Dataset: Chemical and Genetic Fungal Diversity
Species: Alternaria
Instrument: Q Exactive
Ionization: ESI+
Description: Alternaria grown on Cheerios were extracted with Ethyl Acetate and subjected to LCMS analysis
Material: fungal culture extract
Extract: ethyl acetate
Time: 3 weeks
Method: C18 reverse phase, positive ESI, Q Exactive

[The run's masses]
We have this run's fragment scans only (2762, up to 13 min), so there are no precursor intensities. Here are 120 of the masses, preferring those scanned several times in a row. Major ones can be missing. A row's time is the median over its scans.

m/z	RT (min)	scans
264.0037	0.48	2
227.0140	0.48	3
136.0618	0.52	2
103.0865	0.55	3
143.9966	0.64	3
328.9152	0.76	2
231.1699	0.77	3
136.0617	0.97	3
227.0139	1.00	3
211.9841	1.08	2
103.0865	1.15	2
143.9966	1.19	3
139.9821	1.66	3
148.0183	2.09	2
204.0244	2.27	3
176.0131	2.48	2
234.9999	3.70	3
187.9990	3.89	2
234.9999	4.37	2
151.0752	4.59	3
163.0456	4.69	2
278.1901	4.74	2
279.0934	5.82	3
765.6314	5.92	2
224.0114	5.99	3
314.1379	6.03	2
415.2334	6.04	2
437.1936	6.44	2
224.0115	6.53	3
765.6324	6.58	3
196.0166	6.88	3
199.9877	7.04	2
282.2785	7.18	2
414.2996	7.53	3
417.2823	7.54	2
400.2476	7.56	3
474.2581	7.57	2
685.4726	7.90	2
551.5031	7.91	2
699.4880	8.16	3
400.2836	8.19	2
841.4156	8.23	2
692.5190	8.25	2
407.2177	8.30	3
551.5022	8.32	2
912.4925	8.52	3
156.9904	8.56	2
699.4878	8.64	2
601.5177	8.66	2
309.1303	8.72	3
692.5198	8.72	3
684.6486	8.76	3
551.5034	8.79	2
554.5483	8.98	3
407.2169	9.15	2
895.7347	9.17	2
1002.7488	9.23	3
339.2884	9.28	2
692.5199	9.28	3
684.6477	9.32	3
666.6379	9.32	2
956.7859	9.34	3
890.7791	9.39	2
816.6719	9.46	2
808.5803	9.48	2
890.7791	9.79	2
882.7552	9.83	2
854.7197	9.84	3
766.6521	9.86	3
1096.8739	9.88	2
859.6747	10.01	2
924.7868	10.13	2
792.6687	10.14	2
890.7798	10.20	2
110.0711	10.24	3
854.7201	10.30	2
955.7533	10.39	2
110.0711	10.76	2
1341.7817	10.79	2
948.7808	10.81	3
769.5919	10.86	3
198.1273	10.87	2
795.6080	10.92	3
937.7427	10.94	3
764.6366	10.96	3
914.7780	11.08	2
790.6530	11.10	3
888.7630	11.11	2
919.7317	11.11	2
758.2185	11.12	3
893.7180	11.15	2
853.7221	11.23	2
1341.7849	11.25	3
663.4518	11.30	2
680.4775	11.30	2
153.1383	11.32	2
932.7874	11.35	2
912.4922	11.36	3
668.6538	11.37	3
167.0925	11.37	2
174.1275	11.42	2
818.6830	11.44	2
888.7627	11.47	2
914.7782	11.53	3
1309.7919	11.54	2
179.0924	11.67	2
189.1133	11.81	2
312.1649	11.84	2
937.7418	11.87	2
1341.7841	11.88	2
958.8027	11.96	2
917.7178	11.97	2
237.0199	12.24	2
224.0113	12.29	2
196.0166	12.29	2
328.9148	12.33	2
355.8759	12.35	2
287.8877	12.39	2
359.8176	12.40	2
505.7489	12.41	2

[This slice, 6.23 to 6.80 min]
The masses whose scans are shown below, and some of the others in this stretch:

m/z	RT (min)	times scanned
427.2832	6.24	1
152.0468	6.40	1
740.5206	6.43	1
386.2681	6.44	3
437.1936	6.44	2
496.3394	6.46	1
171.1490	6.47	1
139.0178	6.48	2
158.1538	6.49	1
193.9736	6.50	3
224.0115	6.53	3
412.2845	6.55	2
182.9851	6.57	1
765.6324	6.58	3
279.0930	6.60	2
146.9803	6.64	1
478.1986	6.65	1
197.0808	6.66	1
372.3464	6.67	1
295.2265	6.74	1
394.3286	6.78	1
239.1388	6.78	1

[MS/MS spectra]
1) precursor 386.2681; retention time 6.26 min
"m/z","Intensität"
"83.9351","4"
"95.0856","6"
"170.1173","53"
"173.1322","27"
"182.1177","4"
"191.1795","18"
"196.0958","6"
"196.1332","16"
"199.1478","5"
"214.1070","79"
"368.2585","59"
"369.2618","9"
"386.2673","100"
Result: Mass differences fit H2O to 368.2585. Fragments: 368.2585 C24H34NO2+, 196.1332 C11H18NO2+, 196.0958 C10H14NO3+, 191.1795 C14H23+, 173.1322 C13H17+, 170.1173 C9H16NO2+. C24H36NO3+; most likely C24H35NO3 as [M+H]+. No structure assigned. Confidence 0.89.

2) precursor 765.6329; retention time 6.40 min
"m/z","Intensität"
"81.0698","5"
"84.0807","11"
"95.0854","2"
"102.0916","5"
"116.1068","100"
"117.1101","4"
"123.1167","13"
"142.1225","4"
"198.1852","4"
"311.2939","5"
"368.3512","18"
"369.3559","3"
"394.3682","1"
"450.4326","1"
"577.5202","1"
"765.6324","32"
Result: By mass alone: 123.1167 C9H15+, 116.1068 C6H14NO+, 102.0916 C5H12NO+, 84.0807 C5H10N+, 81.0698 C6H9+.

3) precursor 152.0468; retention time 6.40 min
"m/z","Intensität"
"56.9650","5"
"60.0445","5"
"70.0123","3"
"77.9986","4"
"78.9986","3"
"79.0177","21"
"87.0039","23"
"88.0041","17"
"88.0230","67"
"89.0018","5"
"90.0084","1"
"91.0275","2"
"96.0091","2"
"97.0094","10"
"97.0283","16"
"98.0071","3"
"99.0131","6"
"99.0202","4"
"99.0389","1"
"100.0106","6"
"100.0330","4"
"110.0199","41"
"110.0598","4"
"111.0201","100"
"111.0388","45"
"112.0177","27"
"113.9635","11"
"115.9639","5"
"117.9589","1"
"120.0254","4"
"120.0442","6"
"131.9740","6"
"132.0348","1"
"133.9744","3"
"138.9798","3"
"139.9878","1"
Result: Tentative composition C6H11KNO+. Another ion of the same compound would help confirm this. Much of the strong signal is not assigned to this ion.

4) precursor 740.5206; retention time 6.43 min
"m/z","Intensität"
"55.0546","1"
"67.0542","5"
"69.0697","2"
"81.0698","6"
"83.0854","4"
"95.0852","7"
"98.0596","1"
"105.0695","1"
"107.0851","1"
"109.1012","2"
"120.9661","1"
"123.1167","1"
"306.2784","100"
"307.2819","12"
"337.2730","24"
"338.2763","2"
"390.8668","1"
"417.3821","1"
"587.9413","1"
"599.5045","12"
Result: Assigned ions: 599.5045 C39H67O4+, 337.2730 C21H37O3+, 306.2784 C20H36NO+. Tentatively LNAPE 18:2/N-18:2, CCCCCC=CCC=CCCCCCCCC(=O)NCCOP(=O)(O)OCC(O)COC(=O)CCCCCCCC=CCC=CCCCCC or a related isomer (C41H74NO8P, [M+H]+). Confidence 0.63. Likely class: Glycerophospholipids.

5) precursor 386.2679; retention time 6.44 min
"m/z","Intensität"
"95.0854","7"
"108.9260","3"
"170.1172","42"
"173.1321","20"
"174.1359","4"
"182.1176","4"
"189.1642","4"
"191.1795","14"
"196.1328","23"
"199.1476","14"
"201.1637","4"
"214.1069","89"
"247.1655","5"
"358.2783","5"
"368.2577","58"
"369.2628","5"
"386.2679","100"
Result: Mass differences fit H2O to 368.2577. Peaks explained: 368.2577 C24H34NO2+, 199.1476 C15H19+, 196.1328 C11H18NO2+, 191.1795 C14H23+, 173.1321 C13H17+, 170.1172 C9H16NO2+. C24H36NO3+; most likely C24H35NO3 as [M+H]+. No structure assigned. Confidence 0.89.

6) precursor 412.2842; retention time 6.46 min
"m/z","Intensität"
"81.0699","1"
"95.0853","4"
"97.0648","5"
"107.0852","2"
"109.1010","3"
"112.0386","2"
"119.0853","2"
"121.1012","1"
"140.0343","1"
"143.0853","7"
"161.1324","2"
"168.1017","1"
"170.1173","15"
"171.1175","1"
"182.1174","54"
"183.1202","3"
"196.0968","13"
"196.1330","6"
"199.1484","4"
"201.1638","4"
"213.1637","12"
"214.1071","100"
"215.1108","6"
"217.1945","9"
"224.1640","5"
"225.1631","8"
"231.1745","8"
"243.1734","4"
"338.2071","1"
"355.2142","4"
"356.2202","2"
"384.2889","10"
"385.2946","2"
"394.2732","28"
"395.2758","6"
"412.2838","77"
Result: Mass differences fit H2O to 394.2732. Ion formula C26H38NO3+; adduct and structure open. Confidence 0.99. Likely class: Prenol lipids.

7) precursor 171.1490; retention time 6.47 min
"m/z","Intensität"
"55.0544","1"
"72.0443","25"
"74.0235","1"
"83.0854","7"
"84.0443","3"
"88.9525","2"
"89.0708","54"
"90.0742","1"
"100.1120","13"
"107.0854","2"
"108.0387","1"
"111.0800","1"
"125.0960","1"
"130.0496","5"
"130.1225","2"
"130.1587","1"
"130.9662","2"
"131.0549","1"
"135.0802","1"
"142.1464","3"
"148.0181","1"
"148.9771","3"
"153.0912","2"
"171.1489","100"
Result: [M+H]+ of C9H18N2O; best candidate, uncertain: 3-Cyclohexyl-1,1-dimethylurea, CN(C)C(=O)NC1CCCCC1. Confidence 0.63.
Candidates for C9H18N2O [M+H]+, with the chance of each:
- 3-Cyclohexyl-1,1-dimethylurea, CN(C)C(=O)NC1CCCCC1: 0.63
- other: 0.37

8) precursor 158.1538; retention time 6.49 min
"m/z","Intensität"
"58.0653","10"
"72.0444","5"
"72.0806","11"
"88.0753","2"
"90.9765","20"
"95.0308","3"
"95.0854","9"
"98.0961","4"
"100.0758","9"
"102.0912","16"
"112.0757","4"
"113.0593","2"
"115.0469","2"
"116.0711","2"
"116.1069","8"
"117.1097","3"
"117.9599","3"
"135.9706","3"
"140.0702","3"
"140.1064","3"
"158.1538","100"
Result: Mass differences fit C3H6 to 116.1069, C4H8 to 102.0912. Ion formula C9H20NO+; adduct and structure open. Confidence 0.92.

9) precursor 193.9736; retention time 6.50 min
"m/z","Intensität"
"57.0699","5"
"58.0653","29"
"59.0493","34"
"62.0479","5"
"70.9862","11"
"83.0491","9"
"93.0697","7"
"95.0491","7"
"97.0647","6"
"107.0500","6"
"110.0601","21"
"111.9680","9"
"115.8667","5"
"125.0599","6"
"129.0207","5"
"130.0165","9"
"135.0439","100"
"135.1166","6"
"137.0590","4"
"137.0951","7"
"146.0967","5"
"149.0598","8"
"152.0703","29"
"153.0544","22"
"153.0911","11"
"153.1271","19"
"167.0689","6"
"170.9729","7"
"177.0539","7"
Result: No annotation.

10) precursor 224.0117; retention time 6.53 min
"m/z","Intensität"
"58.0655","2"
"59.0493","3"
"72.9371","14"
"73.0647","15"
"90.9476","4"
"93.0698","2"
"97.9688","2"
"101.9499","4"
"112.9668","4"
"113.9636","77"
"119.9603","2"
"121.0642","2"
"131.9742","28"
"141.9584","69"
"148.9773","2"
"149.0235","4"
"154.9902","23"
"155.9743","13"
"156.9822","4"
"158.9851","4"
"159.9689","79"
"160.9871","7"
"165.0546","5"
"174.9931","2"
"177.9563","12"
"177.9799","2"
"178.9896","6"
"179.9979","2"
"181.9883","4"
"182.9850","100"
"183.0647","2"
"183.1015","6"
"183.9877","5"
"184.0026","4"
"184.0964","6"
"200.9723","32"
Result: Reads as inorganic or metal-containing ion. Confidence 0.80.

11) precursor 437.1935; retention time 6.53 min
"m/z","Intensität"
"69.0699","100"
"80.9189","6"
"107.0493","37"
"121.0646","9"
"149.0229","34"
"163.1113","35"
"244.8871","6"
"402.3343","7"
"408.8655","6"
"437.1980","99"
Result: By mass alone: 163.1113 C11H15O+, 121.0646 C8H9O+, 107.0493 C7H7O+, 69.0699 C5H9+. Tentative formulas, best first: C19H34O9P+ 0.30; C26H29O6+ 0.14; C24H30NaO6+ 0.12.

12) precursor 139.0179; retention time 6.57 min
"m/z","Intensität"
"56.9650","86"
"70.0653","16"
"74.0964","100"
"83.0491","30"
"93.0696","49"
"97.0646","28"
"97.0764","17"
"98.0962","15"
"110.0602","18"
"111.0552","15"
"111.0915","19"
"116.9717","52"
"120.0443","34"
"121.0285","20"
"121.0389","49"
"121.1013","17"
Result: Reads as calcium adduct ion (CaC4H7N2O+). A better scan would help confirm this. Confidence 0.77.

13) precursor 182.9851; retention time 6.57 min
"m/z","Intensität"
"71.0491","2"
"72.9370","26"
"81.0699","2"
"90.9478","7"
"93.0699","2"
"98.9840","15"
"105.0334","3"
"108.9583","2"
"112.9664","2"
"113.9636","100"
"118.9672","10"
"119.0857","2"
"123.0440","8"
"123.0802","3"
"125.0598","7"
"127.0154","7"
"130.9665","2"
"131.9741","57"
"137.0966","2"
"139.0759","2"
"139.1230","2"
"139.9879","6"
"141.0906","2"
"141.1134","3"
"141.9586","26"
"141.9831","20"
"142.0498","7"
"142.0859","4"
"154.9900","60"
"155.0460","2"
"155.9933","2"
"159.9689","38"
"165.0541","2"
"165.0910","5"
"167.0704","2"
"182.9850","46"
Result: Reads as inorganic or metal-containing ion. Confidence 0.80.

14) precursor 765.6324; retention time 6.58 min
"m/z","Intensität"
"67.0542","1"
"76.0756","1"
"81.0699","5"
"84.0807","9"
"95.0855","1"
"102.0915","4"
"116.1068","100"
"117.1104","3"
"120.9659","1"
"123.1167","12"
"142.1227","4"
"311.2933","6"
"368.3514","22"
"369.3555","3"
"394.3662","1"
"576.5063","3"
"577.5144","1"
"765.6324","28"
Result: By mass alone: 123.1167 C9H15+, 116.1068 C6H14NO+, 84.0807 C5H10N+, 81.0699 C6H9+.

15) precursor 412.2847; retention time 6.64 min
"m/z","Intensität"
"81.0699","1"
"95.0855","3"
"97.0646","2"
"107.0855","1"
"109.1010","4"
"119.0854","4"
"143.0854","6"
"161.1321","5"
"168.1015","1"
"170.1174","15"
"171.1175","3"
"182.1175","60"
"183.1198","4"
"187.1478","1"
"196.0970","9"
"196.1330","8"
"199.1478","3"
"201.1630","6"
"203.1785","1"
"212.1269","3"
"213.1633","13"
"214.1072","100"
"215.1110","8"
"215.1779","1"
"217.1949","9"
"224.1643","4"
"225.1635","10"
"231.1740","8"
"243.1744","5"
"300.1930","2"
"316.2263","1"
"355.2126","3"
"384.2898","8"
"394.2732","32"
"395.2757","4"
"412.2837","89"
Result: Mass differences fit H2O to 394.2732. Peaks explained: 394.2732 C26H36NO2+, 182.1175 C10H16NO2+, 170.1174 C9H16NO2+. Ion formula C26H38NO3+; adduct and structure open. Confidence 0.99. Likely class: Prenol lipids.

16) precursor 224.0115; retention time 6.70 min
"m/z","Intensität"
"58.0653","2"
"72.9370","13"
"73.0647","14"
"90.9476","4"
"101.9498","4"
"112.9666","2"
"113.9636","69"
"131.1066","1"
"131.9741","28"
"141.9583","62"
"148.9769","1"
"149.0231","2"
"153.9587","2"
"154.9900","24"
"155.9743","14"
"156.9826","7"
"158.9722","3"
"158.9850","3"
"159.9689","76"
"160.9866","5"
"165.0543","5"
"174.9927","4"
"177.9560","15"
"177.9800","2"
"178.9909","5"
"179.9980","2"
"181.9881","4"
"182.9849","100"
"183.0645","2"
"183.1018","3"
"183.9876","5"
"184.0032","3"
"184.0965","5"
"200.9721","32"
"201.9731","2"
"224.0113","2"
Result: Reads as inorganic or metal-containing ion. Confidence 0.80.

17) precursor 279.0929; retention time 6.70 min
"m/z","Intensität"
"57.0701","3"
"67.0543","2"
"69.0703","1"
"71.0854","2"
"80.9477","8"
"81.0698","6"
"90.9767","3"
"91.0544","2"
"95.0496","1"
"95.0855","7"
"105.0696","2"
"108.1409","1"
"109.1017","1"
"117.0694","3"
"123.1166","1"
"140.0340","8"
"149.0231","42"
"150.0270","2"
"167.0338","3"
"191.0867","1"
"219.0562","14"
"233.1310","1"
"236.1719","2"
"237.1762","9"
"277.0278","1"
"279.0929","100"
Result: Ion formula C18H16OP+; adduct and structure open.

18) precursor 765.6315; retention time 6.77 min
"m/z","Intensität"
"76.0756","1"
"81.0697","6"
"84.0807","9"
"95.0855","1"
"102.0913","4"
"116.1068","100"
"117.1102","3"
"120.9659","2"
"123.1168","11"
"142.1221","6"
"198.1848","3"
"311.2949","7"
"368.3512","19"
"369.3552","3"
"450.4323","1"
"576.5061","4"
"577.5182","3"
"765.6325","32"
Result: By mass alone: 123.1168 C9H15+, 116.1068 C6H14NO+, 84.0807 C5H10N+, 81.0697 C6H9+.

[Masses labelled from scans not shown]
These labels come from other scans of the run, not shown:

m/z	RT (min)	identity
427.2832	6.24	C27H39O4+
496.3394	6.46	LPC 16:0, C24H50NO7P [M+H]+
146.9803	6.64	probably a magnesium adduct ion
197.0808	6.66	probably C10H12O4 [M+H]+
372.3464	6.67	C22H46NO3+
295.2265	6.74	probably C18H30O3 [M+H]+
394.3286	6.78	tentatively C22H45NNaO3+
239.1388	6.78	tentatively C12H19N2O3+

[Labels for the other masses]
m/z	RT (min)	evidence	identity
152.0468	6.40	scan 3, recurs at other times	tentatively C6H11KNO+ (the spectrum may be mixed) (perhaps background, or a peak's tail)
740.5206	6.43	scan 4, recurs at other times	tentatively LNAPE 18:2/N-18:2 or an isomer, C41H74NO8P [M+H]+ (perhaps background, or a peak's tail)
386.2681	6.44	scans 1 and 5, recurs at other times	probably C24H35NO3 [M+H]+ (perhaps background, or a peak's tail)
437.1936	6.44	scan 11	unknown
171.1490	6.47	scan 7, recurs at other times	tentatively 3-Cyclohexyl-1,1-dimethylurea, C9H18N2O [M+H]+ (perhaps background, or a peak's tail)
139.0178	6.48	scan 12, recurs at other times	probably a calcium adduct ion (perhaps background, or a peak's tail)
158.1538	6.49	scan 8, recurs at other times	C9H20NO+ (perhaps background, or a peak's tail)
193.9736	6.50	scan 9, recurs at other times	unknown (perhaps background, or a peak's tail)
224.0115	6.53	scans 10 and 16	probably an inorganic or metal-containing ion
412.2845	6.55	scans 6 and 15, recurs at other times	C26H38NO3+ (perhaps background, or a peak's tail)
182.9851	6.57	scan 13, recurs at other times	probably an inorganic or metal-containing ion (perhaps background, or a peak's tail)
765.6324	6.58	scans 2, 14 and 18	unknown
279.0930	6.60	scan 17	probably C18H16OP+
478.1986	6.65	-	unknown